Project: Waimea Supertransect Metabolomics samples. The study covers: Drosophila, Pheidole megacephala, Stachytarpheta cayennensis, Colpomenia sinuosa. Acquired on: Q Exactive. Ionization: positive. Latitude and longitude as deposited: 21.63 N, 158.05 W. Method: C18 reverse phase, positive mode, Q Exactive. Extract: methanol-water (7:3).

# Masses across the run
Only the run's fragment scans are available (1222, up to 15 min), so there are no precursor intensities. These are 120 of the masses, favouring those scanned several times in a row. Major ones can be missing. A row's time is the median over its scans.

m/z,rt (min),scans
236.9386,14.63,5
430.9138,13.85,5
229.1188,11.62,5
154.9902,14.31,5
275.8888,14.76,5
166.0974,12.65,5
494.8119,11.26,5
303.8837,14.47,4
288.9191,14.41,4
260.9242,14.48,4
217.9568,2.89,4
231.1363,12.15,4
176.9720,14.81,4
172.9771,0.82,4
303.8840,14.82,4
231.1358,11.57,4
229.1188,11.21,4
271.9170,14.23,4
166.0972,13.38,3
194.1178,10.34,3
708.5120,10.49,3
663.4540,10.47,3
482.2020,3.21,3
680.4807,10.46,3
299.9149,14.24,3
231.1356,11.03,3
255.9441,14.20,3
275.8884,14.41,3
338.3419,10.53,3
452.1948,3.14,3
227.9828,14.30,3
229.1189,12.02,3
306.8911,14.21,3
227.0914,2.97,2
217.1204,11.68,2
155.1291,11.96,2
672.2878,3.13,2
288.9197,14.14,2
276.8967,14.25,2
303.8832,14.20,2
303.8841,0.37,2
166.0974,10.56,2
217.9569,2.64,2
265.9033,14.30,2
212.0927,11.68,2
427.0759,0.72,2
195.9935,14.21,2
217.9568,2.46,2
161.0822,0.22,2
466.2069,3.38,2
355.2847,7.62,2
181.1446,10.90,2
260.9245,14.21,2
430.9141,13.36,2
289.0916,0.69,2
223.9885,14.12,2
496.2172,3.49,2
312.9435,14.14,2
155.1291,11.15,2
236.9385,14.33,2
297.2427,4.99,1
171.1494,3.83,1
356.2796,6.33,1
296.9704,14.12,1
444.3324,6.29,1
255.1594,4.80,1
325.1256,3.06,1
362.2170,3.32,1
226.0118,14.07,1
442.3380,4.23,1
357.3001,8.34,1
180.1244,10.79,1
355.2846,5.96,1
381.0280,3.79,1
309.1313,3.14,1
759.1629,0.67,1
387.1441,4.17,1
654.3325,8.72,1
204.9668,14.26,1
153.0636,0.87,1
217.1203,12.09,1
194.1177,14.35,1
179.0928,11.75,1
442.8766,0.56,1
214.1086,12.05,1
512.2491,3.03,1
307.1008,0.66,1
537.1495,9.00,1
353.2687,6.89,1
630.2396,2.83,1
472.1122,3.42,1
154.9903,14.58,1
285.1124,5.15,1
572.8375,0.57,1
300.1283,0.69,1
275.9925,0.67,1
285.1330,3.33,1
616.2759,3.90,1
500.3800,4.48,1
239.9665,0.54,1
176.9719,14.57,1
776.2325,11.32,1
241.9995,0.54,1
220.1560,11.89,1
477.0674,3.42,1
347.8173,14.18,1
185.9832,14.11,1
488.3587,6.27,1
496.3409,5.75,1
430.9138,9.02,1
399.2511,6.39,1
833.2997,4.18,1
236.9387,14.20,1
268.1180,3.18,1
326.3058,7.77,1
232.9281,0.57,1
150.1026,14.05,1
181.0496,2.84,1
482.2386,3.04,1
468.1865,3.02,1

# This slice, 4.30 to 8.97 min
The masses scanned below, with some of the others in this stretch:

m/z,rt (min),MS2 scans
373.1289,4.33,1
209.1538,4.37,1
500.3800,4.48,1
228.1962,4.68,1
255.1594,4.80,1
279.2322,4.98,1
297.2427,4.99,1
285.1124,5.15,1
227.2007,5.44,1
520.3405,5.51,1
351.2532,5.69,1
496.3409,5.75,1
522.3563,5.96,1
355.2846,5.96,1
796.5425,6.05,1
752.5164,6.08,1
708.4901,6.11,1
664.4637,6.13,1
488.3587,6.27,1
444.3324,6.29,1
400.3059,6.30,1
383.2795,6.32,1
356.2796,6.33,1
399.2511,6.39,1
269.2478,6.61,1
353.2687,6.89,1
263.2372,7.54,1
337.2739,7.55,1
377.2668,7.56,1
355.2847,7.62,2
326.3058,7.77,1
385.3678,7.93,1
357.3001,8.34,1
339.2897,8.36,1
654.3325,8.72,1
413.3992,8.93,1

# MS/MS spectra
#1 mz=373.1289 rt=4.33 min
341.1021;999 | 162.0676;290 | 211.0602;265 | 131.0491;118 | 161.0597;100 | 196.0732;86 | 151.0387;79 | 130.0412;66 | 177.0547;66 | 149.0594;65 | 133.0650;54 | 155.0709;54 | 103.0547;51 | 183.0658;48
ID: Formula only (level 4): C20H20O7, [M+H]+.
Peak formulas, by exact mass: 103.0547 = C8H7+ | 131.0491 = C9H7O+ | 133.0650 = C9H9O+ | 149.0594 = C9H9O2+ | 151.0387 = C8H7O3+ | 155.0709 = C8H11O3+ | 161.0597 = C10H9O2+ | 162.0676 = C10H10O2+• | 177.0547 = C10H9O3+ | 183.0658 = C9H11O4+ | 211.0602 = C10H11O5+ | 341.1021 = C19H17O6+ (loss of CH4O)

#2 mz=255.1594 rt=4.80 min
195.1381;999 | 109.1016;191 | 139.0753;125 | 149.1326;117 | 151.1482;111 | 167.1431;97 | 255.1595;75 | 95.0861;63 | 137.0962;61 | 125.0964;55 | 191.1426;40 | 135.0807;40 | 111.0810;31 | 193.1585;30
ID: Composition C14H23O4+; not identified further. (p = 0.99).
Peak formulas, by exact mass: 95.0861 = C7H11+ | 109.1016 = C8H13+ | 125.0964 = C8H13O+ | 137.0962 = C9H13O+ | 139.0753 = C8H11O2+ | 149.1326 = C11H17+ | 151.1482 = C11H19+ | 167.1431 = C11H19O+ (loss of C3H4O3) | 195.1381 = C12H19O2+ (loss of C2H4O2) | 255.1595 = precursor

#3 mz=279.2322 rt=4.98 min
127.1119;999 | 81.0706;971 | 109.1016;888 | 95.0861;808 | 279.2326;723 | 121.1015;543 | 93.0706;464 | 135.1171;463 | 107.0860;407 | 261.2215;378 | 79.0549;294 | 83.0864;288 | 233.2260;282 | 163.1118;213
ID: Composition C18H31O2+; not identified further. (p = 1.00). Likely class: Fatty Acyls.
Peak formulas, by exact mass: 79.0549 = C6H7+ | 81.0706 = C6H9+ | 83.0864 = C6H11+ | 93.0706 = C7H9+ | 95.0861 = C7H11+ | 107.0860 = C8H11+ | 109.1016 = C8H13+ | 121.1015 = C9H13+ | 127.1119 = C8H15O+ | 135.1171 = C10H15+ | 163.1118 = C11H15O+ | 261.2215 = C18H29O+ (loss of H2O) | 279.2326 = precursor

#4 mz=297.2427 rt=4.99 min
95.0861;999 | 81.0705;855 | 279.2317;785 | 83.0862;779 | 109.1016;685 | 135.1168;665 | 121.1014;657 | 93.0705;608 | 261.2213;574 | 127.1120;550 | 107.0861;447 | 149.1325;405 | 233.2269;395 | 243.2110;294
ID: Composition C18H33O3+; not identified further. (p = 1.00).
Peak formulas, by exact mass: 81.0705 = C6H9+ | 83.0862 = C6H11+ | 93.0705 = C7H9+ | 95.0861 = C7H11+ | 107.0861 = C8H11+ | 109.1016 = C8H13+ | 121.1014 = C9H13+ | 127.1120 = C8H15O+ | 135.1168 = C10H15+ | 149.1325 = C11H17+ | 233.2269 = C17H29+ (loss of CH2O2 + H2O) | 243.2110 = C18H27+ (loss of 3 H2O) | 261.2213 = C18H29O+ (loss of 2 H2O)

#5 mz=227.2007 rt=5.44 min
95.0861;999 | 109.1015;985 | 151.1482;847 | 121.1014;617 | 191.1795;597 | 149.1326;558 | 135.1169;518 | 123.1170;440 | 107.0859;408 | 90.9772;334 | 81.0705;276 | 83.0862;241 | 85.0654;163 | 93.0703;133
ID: Composition C14H27O2+; not identified further. (p = 1.00).
Peak formulas, by exact mass: 81.0705 = C6H9+ | 83.0862 = C6H11+ | 85.0654 = C5H9O+ | 93.0703 = C7H9+ | 95.0861 = C7H11+ | 107.0859 = C8H11+ | 109.1015 = C8H13+ | 121.1014 = C9H13+ | 123.1170 = C9H15+ | 149.1326 = C11H17+ | 151.1482 = C11H19+ (loss of C3H8O2) | 191.1795 = C14H23+ (loss of 2 H2O)

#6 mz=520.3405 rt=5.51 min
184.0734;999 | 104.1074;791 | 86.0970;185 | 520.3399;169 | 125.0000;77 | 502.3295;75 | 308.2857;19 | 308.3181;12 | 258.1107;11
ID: Level 3: LPC 18:2 | C26H50NO7P | [M+H]+. The chain is known only by its carbons and double bonds.
Peak formulas, by exact mass: 86.0970 = C5H12N+ | 104.1074 = C5H14NO+ | 125.0000 = C2H6O4P+ | 184.0734 = C5H15NO4P+ | 502.3295 = C26H49NO6P+ (loss of H2O) | 520.3399 = precursor

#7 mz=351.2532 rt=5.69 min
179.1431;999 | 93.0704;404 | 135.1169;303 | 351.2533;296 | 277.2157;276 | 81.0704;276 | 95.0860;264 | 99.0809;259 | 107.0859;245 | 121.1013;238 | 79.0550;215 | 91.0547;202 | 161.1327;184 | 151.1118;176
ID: Composition C21H35O4+; not identified further. (p = 1.00).
Peak formulas, by exact mass: 79.0550 = C6H7+ | 81.0704 = C6H9+ | 91.0547 = C7H7+ | 93.0704 = C7H9+ | 95.0860 = C7H11+ | 99.0809 = C6H11O+ | 107.0859 = C8H11+ | 121.1013 = C9H13+ | 135.1169 = C10H15+ | 151.1118 = C10H15O+ | 161.1327 = C12H17+ | 179.1431 = C12H19O+ | 351.2533 = precursor

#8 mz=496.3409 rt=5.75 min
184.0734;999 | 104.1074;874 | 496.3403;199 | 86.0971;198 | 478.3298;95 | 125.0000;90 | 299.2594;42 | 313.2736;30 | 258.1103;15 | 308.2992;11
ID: Lipid: LPC 16:0 (C24H50NO7P, [M+H]+).
Peak formulas, by exact mass: 86.0971 = C5H12N+ | 104.1074 = C5H14NO+ | 125.0000 = C2H6O4P+ | 184.0734 = C5H15NO4P+ | 299.2594 = C18H35O3+ | 478.3298 = C24H49NO6P+ (loss of H2O) | 496.3403 = precursor

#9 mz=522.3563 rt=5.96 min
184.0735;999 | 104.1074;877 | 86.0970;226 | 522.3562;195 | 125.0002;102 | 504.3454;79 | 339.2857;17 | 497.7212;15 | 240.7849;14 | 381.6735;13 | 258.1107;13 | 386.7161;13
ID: LPC 18:1, C26H52NO7P, [M+H]+; lysophosphatidylcholine by its class-specific fragments.
Peak formulas, by exact mass: 86.0970 = C5H12N+ | 104.1074 = C5H14NO+ | 125.0002 = C2H6O4P+ | 184.0735 = C5H15NO4P+ | 504.3454 = C26H51NO6P+ (loss of H2O) | 522.3562 = precursor

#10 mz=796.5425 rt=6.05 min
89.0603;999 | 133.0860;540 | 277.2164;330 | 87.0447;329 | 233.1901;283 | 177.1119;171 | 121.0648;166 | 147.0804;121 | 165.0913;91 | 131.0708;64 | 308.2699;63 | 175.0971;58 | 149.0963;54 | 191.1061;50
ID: Likely formula C40H74O14 ([M+NH4]+, ion C40H78NO14+). (p = 0.94). Likely class: Benzene and substituted derivatives.
Ranked candidates for C40H74O14 [M+NH4]+: Triton X-100.13, CC(C)(C)CC(C)(C)c1ccc(OCCOCCOCCOCCOCCOCCOCCOCCOCCOCCOCCOCCOCCO)cc1 48% | CCCCCCCCc1ccc(OCCOCCOCCOCCOCCOCCOCCOCCOCCOCCOCCOCCOCCO)cc1 15% | not listed 37%
Peak formulas, by exact mass: 87.0447 = C4H7O2+ | 89.0603 = C4H9O2+ | 121.0648 = C8H9O+ | 131.0708 = C6H11O3+ | 133.0860 = C6H13O3+ | 147.0804 = C10H11O+ | 149.0963 = C10H13O+ | 165.0913 = C10H13O2+ | 175.0971 = C8H15O4+ | 177.1119 = C8H17O4+ | 233.1901 = C16H25O+ | 277.2164 = C18H29O2+

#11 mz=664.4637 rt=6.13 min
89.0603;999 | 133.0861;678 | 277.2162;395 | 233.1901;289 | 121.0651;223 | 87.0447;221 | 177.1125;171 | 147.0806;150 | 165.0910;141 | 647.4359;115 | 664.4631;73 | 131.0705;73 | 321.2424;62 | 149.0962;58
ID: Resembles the [M+NH4]+ spectrum of Nonoxynol-9 (CCCCCCCCCc1ccc(OCCOCCOCCOCCOCCOCCOCCOCCOCCO)cc1, m/z 634.4525); the precursor differs by +CH2O. So [M+NH4]+ of C34H62O11. The scaffold is a hypothesis.
Peak formulas, by exact mass: 87.0447 = C4H7O2+ | 89.0603 = C4H9O2+ | 121.0651 = C8H9O+ | 131.0705 = C6H11O3+ | 133.0861 = C6H13O3+ | 147.0806 = C10H11O+ | 149.0962 = C10H13O+ | 165.0910 = C10H13O2+ | 177.1125 = C8H17O4+ | 277.2162 = C18H29O2+ | 321.2424 = C20H33O3+ | 664.4631 = precursor

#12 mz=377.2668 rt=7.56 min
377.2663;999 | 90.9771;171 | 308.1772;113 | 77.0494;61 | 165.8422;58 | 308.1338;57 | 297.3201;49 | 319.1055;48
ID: Composition C21H38NaO4+; not identified further. Another ion of the same compound would help confirm this.

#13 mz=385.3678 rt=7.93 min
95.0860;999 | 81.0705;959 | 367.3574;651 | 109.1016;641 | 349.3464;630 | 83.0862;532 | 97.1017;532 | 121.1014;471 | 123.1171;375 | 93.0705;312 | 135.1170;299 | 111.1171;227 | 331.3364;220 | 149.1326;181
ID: Composition C24H49O3+; not identified further. (p = 1.00). Likely class: Fatty Acyls.
Peak formulas, by exact mass: 81.0705 = C6H9+ | 83.0862 = C6H11+ | 93.0705 = C7H9+ | 95.0860 = C7H11+ | 97.1017 = C7H13+ | 109.1016 = C8H13+ | 111.1171 = C8H15+ | 121.1014 = C9H13+ | 123.1171 = C9H15+ | 135.1170 = C10H15+ | 149.1326 = C11H17+ | 331.3364 = C24H43+ (loss of 3 H2O) | 349.3464 = C24H45O+ (loss of 2 H2O) | 367.3574 = C24H47O2+ (loss of H2O)

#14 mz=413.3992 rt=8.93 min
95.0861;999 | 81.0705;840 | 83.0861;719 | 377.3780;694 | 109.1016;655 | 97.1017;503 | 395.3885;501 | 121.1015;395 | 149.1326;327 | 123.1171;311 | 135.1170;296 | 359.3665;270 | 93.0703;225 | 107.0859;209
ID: Likely formula C26H52O3 ([M+H]+, ion C26H53O3+). (p = 0.86). Likely class: Fatty Acyls.
Peak formulas, by exact mass: 81.0705 = C6H9+ | 83.0861 = C6H11+ | 93.0703 = C7H9+ | 95.0861 = C7H11+ | 97.1017 = C7H13+ | 107.0859 = C8H11+ | 109.1016 = C8H13+ | 121.1015 = C9H13+ | 123.1171 = C9H15+ | 135.1170 = C10H15+ | 149.1326 = C11H17+ | 377.3780 = C26H49O+ (loss of 2 H2O) | 395.3885 = C26H51O2+ (loss of H2O)

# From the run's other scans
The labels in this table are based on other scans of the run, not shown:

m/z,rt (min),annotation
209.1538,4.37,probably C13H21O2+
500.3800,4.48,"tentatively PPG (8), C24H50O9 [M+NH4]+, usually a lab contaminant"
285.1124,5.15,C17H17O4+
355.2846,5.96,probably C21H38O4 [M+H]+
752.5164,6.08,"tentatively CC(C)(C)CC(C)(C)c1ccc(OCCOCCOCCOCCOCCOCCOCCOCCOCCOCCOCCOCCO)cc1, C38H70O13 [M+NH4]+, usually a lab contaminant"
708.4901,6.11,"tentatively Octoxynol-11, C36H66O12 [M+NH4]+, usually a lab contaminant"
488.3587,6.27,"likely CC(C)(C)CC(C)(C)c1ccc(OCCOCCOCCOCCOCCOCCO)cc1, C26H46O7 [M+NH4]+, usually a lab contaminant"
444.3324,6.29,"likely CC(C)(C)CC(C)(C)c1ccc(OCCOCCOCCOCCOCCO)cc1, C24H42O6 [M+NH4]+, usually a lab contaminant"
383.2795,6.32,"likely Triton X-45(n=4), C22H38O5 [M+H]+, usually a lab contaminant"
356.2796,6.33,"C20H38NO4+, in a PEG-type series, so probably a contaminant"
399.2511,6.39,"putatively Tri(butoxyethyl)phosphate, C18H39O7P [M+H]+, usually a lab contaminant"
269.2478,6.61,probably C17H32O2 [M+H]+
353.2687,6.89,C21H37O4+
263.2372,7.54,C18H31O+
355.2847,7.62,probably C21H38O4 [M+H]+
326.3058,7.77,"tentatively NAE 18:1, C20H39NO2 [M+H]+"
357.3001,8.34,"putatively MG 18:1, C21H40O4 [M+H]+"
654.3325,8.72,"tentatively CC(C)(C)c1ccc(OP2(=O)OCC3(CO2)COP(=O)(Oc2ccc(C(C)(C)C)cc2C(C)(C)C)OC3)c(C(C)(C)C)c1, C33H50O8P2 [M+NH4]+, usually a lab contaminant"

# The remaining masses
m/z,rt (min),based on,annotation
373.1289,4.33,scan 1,probably C20H20O7 [M+H]+
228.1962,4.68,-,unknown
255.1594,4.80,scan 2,C14H23O4+
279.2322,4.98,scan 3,C18H31O2+
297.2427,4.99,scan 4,C18H33O3+
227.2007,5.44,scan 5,C14H27O2+
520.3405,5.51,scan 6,"LPC 18:2, C26H50NO7P [M+H]+"
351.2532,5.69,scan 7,C21H35O4+
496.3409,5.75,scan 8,"LPC 16:0, C24H50NO7P [M+H]+"
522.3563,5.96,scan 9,"LPC 18:1, C26H52NO7P [M+H]+"
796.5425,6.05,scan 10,"probably C40H74O14 [M+NH4]+, in a PEG-type series, so probably a contaminant"
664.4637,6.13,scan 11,"probably C34H62O11 [M+NH4]+, in a PEG-type series, so probably a contaminant"
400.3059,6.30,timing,"probably [M+NH4]+ of the molecule that gives 383.2795 (likely Triton X-45(n=4)), usually a lab contaminant"
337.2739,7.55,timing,probably [M+H-H2O]+ of the molecule that gives 355.2847 (C21H38O4)
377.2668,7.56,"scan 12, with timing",probably [M+Na]+ of the molecule that gives 355.2847 (C21H38O4)
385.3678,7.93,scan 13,C24H49O3+
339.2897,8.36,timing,probably [M+H-H2O]+ of the molecule that gives 357.3001 (putatively MG 18:1)
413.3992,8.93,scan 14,probably C26H52O3 [M+H]+

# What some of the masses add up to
- At 6.32 min, 2 masses probably come from one molecule, likely Triton X-45(n=4) (C22H38O5), usually a lab contaminant: 383.2795 [M+H]+ and 400.3059 [M+NH4]+.
- At 7.62 min, 3 masses probably come from one molecule, C21H38O4: 355.2847 [M+H]+, 377.2668 [M+Na]+ and 337.2739 [M+H-H2O]+.
- At 8.34 min, 2 masses probably come from one molecule, putatively MG 18:1 (C21H40O4): 357.3001 [M+H]+ and 339.2897 [M+H-H2O]+.